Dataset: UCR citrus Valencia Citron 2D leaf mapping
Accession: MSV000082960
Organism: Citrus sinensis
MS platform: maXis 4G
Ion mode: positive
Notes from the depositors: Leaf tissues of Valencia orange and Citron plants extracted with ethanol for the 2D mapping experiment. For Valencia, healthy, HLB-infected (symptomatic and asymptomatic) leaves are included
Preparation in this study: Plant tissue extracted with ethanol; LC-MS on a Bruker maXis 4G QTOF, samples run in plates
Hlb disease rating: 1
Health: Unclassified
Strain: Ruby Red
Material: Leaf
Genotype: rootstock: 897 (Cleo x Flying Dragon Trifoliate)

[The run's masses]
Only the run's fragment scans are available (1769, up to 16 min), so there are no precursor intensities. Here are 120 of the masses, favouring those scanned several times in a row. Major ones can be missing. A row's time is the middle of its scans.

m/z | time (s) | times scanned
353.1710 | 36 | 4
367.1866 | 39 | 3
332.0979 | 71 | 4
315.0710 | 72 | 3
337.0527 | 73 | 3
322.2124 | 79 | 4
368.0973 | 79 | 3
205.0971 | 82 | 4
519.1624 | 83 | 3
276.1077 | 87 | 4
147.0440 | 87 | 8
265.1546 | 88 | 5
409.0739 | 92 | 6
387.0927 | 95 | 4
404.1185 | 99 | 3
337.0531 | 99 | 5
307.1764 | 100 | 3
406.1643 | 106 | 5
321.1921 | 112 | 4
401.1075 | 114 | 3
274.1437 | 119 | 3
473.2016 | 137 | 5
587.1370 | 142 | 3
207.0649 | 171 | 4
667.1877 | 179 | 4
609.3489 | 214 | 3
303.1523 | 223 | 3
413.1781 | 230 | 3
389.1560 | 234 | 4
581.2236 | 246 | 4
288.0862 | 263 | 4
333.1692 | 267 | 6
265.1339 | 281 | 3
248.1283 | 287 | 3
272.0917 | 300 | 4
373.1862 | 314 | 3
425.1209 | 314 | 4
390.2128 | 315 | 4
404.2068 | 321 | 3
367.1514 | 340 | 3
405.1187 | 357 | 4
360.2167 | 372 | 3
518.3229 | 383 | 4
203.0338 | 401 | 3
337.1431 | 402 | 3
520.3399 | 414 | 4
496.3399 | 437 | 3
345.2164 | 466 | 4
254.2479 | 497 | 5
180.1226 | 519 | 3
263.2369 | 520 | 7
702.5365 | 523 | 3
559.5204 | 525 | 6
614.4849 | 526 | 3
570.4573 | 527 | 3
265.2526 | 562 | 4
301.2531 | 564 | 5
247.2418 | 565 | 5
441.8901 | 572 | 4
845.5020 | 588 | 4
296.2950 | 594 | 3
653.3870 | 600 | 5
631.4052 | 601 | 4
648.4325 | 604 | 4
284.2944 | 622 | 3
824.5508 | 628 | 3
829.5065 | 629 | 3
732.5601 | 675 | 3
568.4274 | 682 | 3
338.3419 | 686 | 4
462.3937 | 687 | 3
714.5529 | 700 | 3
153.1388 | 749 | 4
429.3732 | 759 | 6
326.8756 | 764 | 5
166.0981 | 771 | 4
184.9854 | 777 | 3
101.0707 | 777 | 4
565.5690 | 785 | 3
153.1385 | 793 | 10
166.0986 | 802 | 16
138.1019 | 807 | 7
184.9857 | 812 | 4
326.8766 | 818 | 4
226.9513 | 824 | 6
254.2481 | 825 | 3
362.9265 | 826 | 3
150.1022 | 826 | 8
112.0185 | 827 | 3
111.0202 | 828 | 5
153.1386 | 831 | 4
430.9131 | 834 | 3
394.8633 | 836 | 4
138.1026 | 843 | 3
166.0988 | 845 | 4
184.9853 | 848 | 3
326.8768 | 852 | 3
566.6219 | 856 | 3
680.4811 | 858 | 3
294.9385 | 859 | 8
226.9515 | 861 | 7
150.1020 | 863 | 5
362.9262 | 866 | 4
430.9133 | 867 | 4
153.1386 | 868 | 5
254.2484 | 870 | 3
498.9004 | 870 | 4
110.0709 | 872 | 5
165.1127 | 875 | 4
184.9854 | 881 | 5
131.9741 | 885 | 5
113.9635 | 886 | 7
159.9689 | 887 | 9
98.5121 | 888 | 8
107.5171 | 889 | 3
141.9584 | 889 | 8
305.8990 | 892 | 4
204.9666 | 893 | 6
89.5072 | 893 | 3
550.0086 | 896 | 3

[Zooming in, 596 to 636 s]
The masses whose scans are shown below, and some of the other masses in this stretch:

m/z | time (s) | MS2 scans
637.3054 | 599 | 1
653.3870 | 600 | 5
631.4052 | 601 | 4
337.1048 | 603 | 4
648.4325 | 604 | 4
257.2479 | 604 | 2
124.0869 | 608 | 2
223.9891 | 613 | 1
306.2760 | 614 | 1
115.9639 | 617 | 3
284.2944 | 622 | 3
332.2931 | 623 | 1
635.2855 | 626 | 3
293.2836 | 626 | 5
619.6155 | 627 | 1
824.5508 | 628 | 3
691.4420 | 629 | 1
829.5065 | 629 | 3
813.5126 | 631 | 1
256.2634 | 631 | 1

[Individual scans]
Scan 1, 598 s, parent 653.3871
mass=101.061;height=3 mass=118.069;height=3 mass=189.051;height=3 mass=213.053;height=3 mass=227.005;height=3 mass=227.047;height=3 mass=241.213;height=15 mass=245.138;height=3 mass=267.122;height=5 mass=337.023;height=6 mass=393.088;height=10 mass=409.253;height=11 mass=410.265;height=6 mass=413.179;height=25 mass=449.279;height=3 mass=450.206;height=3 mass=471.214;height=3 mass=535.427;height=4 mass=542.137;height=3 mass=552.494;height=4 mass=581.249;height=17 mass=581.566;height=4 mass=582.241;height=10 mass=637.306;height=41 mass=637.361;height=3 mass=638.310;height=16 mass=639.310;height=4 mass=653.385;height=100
Ion formula C33H58NaO11+; adduct and structure open. This scan alone may not settle the call.

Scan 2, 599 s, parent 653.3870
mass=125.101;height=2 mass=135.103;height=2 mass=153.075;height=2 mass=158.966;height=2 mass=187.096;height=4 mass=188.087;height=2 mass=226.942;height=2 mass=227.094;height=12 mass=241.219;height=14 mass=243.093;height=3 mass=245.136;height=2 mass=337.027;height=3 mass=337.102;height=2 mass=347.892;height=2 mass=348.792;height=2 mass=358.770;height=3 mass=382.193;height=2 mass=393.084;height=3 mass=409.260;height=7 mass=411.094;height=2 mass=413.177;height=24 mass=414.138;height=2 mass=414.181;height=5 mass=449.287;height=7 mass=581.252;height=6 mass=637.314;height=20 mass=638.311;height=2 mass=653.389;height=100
Ion formula C33H58NaO11+; adduct and structure open. This scan alone may not settle the call.

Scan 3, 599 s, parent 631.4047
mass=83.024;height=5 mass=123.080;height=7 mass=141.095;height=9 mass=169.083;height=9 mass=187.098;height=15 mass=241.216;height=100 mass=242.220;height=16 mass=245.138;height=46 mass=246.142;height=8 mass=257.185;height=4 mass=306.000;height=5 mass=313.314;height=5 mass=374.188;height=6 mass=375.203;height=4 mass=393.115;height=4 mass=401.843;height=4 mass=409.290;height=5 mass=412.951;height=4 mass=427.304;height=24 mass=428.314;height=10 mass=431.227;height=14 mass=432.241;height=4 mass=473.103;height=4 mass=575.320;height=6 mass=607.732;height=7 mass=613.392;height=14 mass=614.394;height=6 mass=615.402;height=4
C33H59O11+; most likely C33H58O11 as [M+H]+. No structure assigned. Another ion of the same compound would help confirm this.
Assigned peaks: 123.080: C8H11O+ | 187.098: C9H15O4+ | 241.216: C15H29O2+ | 245.138: C12H21O5+ | 375.203: C18H31O8+ | 409.290: C24H41O5+ | 427.304: C24H43O6+ | 431.227: C21H35O9+ | 613.392: C33H57O10+

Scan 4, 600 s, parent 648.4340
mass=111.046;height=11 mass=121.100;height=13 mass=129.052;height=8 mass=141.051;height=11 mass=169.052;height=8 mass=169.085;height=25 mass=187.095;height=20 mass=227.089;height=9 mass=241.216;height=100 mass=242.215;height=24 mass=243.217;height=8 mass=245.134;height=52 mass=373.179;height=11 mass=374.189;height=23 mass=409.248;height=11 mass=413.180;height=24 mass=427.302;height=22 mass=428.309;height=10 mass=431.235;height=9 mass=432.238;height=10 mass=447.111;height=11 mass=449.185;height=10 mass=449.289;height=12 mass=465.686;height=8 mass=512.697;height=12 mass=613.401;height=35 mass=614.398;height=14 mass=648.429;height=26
Comes out with scan 3, and the two masses fit one molecule, C33H58O11, as [M+H]+ there and [M+NH4]+ here. The ion is then C33H62NO11+.
Assigned peaks: 121.100: C9H13+ | 169.085: C9H13O3+ | 187.095: C9H15O4+ | 227.089: C11H15O5+ | 241.216: C15H29O2+ | 245.134: C19H17+ | 427.302: C24H43O6+ | 648.429: C33H62NO11+ precursor

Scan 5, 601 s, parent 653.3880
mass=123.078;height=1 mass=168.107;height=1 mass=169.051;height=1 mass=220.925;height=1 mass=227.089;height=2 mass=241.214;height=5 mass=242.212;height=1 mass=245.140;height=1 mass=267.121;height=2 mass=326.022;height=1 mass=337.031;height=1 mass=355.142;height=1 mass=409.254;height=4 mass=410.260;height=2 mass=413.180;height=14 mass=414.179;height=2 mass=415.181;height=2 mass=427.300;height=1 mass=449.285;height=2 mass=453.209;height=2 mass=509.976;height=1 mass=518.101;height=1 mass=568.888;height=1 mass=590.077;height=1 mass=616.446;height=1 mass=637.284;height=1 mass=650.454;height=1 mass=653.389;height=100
Elutes with scan 3, and the two masses fit one molecule, C33H58O11, as [M+H]+ there and [M+Na]+ here. That would make the ion C33H58NaO11+.
Assigned peaks: 123.078: C6H12NaO+ | 241.214: C15H29O2+ | 245.140: C12H21O5+ | 427.300: C22H44NaO6+ | 449.285: C24H42NaO6+ | 453.209: C21H34NaO9+ | 653.389: C33H58NaO11+ precursor

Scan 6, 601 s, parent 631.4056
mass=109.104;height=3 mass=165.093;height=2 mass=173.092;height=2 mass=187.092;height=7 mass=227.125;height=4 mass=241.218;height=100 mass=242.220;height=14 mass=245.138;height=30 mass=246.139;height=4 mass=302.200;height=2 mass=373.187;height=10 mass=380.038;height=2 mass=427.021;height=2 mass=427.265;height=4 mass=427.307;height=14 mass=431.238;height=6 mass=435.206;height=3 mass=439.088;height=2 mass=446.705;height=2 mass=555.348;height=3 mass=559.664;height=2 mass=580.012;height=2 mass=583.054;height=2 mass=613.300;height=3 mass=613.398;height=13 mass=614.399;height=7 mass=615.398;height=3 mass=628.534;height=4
C33H59O11+; most likely C33H58O11 as [M+H]+. No structure assigned. Another ion of the same compound would help confirm this.
Assigned peaks: 227.125: C12H19O4+ | 241.218: C15H29O2+ | 245.138: C12H21O5+ | 373.187: C18H29O8+ | 427.307: C24H43O6+ | 613.398: C33H57O10+

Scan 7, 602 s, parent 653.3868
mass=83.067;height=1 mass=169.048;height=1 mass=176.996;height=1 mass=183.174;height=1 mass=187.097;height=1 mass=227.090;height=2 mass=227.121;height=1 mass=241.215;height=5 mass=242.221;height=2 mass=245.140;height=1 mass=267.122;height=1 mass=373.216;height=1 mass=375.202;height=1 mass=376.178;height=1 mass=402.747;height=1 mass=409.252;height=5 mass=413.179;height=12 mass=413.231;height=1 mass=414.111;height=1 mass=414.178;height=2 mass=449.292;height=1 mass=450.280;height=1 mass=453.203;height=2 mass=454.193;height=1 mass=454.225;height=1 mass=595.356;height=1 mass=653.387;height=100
Comes out with scan 3, and the two masses fit one molecule, C33H58O11, as [M+H]+ there and [M+Na]+ here. So this ion is probably C33H58NaO11+.
Assigned peaks: 183.174: C12H23O+ | 187.097: C9H15O4+ | 241.215: C15H29O2+ | 245.140: C12H21O5+ | 373.216: C17H34NaO7+ | 409.252: C21H38NaO6+ | 449.292: C26H41O6+ | 653.387: C33H58NaO11+ precursor

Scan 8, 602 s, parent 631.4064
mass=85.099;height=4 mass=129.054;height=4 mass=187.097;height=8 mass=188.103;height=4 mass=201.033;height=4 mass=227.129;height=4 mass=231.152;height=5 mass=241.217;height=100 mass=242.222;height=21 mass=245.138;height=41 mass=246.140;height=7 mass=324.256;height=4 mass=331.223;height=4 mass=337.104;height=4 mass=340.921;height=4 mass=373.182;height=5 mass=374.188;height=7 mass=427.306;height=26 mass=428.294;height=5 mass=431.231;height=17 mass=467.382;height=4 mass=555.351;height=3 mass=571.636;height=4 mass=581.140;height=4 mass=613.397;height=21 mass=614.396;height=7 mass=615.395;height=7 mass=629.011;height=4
C33H59O11+; most likely C33H58O11 as [M+H]+. No structure assigned. Another ion of the same compound would help confirm this.
Assigned peaks: 129.054: C6H9O3+ | 187.097: C9H15O4+ | 227.129: C12H19O4+ | 241.217: C15H29O2+ | 245.138: C12H21O5+ | 331.223: C21H31O3+ | 373.182: C18H29O8+ | 427.306: C24H43O6+ | 431.231: C21H35O9+ | 613.397: C33H57O10+

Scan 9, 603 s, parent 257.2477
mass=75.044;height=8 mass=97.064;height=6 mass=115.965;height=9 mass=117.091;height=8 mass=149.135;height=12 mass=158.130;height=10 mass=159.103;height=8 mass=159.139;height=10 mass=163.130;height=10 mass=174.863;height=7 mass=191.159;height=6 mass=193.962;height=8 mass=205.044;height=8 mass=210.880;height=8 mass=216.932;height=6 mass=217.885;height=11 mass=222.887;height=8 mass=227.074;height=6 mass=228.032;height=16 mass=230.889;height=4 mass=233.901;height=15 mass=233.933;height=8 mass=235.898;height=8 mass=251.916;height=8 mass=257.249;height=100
Tentative composition C16H33O2+. This scan alone may not settle the call.

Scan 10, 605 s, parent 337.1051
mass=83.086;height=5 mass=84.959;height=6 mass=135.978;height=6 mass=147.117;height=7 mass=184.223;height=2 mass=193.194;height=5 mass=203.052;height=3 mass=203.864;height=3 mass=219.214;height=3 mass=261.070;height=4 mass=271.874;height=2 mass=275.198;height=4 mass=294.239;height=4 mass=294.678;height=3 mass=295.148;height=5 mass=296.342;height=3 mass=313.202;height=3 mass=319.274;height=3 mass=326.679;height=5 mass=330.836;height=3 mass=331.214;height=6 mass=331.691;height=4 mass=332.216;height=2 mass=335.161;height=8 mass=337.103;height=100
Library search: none. No confident formula. Fragments with one fitting formula: 147.117 C11H15+, 83.086 C6H11+.

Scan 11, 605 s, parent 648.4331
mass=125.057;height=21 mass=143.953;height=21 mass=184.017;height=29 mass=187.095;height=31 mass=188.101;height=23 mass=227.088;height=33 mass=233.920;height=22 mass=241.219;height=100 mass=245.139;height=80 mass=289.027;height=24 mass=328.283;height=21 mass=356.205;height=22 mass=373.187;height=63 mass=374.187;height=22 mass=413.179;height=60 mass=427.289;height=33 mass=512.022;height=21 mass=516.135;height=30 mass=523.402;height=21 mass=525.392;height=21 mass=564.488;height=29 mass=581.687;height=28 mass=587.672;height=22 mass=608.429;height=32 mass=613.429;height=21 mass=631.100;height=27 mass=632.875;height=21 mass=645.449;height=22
Comes out with scan 3, and the two masses fit one molecule, C33H58O11, as [M+H]+ there and [M+NH4]+ here. That would make the ion C33H62NO11+.

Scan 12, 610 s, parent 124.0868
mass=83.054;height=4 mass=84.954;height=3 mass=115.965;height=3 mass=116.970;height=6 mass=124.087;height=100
Tentative composition C6H10N3+.

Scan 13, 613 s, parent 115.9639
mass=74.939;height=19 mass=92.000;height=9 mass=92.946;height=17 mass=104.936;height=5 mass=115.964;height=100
Likely inorganic or metal-containing ion.

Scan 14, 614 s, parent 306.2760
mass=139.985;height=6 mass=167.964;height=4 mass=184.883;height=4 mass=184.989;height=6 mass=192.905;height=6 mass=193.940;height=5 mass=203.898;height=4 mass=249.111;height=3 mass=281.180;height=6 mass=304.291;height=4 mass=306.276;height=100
Tentative composition C18H37NNaO+. Another ion of the same compound would help confirm this.

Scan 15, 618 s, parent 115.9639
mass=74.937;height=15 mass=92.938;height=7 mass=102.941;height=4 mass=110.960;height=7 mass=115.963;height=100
Likely inorganic or metal-containing ion. This scan alone may not settle the call.

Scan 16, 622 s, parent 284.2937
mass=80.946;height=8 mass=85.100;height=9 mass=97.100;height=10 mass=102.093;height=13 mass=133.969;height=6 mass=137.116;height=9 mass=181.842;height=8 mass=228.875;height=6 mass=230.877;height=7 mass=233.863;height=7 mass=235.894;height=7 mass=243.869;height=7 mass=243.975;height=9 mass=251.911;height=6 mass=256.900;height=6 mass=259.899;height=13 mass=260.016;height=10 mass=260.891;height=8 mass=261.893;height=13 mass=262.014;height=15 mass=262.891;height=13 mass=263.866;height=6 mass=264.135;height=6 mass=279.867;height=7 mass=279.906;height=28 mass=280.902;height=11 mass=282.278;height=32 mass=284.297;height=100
Tentative composition C18H38NO+.

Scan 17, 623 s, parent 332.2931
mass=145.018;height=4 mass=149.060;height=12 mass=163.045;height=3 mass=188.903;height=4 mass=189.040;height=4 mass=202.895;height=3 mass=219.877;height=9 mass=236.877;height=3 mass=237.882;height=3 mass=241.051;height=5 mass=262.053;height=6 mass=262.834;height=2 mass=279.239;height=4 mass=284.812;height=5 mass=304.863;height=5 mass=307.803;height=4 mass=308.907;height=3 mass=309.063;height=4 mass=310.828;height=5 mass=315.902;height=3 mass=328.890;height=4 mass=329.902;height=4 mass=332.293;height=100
Ion formula C20H39NNaO+; adduct and structure open. Another ion of the same compound would help confirm this.

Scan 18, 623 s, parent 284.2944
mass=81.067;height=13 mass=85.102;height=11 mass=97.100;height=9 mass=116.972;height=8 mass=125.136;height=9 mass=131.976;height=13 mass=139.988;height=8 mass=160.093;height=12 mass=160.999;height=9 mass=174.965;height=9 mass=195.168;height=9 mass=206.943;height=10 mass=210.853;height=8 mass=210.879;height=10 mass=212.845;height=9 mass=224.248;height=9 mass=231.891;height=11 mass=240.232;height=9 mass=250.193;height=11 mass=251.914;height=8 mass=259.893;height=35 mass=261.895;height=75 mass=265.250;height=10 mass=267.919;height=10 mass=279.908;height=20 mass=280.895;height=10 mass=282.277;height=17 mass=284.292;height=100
Tentative composition C18H38NO+. Much of the strong signal is not assigned to this ion.

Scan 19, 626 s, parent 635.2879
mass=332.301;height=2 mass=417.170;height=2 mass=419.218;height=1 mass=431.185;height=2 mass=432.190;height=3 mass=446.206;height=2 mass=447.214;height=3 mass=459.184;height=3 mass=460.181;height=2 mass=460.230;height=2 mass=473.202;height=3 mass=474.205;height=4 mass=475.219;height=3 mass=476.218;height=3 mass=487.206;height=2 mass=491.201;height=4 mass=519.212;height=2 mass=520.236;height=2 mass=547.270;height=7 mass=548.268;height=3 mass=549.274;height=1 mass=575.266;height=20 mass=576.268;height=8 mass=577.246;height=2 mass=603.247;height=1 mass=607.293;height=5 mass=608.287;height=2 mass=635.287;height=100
Tentative composition C34H44NaO10+. This scan alone may not settle the call.
Assigned peaks: 487.206: C28H32NaO6+ | 635.287: C34H44NaO10+ precursor
Candidates for C34H44O10 [M+Na]+, with the chance of each: 0.07 CC(=O)OCC1=C(C)CC(C(C)C2CC(OC(C)=O)C3C4CC5OC56C(OC(C)=O)C=CC(=O)C6(C)C4CCC23C)OC1=O | 0.06 CC(=O)OCC1=C(C)CC(C(C)C2CCC3C4CC5OC56C(OC(C)=O)C=CC(=O)C6(C)C4CC(OC(C)=O)C23C)OC1=O | 0.04 CC(=O)OCC1=C(C)CC(C(C)C2CCC3C4CC5OC56C(OC(C)=O)C=CC(=O)C6(COC(C)=O)C4CCC23C)OC1=O | 0.83 other

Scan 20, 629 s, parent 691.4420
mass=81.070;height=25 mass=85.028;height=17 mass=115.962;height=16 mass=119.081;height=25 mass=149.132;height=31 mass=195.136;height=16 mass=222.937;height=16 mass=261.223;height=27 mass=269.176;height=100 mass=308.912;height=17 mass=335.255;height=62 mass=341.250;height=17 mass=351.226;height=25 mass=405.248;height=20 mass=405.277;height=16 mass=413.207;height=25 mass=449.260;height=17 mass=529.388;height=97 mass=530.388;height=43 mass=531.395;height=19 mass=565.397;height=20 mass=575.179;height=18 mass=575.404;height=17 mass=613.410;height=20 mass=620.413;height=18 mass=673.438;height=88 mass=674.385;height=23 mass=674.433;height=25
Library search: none. No confident formula. Precursor loses C6H10O5 to 529.388. Fragments with one fitting formula: 85.028 C4H5O2+, 81.070 C6H9+.

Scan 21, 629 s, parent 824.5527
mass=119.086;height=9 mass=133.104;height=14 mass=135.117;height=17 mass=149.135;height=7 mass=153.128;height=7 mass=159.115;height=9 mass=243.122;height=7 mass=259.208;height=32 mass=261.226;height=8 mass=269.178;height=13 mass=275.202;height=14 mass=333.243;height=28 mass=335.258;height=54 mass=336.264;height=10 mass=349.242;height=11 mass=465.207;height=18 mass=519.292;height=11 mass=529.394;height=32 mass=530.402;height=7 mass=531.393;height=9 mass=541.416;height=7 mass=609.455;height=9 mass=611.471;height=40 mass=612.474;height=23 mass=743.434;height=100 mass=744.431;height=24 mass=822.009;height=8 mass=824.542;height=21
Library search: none. No confident formula. Fragments with one fitting formula: 135.117 C10H15+, 119.086 C9H11+.

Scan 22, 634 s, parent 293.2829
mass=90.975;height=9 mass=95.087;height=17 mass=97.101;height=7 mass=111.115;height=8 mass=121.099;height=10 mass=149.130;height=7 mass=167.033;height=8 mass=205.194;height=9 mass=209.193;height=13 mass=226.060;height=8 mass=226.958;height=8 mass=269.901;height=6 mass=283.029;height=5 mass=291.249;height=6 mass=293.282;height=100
Ion formula C20H37O+; adduct and structure open. This scan alone may not settle the call.

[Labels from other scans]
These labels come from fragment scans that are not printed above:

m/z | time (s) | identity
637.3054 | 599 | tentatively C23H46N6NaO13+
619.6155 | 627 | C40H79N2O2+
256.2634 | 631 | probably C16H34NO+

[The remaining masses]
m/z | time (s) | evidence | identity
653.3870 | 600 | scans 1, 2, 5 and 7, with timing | probably [M+Na]+ of the molecule that gives 631.4052 (C33H58O11)
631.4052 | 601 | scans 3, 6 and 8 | probably C33H58O11 [M+H]+
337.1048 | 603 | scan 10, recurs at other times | unknown (perhaps background, or a peak's tail)
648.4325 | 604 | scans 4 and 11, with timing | probably [M+NH4]+ of the molecule that gives 631.4052 (C33H58O11)
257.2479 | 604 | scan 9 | tentatively C16H33O2+
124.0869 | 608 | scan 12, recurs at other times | tentatively C6H10N3+ (perhaps background, or a peak's tail)
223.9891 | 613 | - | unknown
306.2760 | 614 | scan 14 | tentatively C18H37NNaO+
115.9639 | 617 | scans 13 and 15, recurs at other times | probably an inorganic or metal-containing ion (perhaps background, or a peak's tail)
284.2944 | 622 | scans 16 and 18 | tentatively C18H38NO+
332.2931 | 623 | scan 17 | probably C20H39NNaO+
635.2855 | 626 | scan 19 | tentatively C34H44NaO10+
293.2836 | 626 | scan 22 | probably C20H37O+
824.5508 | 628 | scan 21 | unknown
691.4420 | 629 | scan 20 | unknown
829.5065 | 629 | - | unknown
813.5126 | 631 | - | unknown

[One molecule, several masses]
- At 601 s, 3 masses probably come from one molecule, C33H58O11: 631.4052 [M+H]+, 653.3870 [M+Na]+ and 648.4325 [M+NH4]+.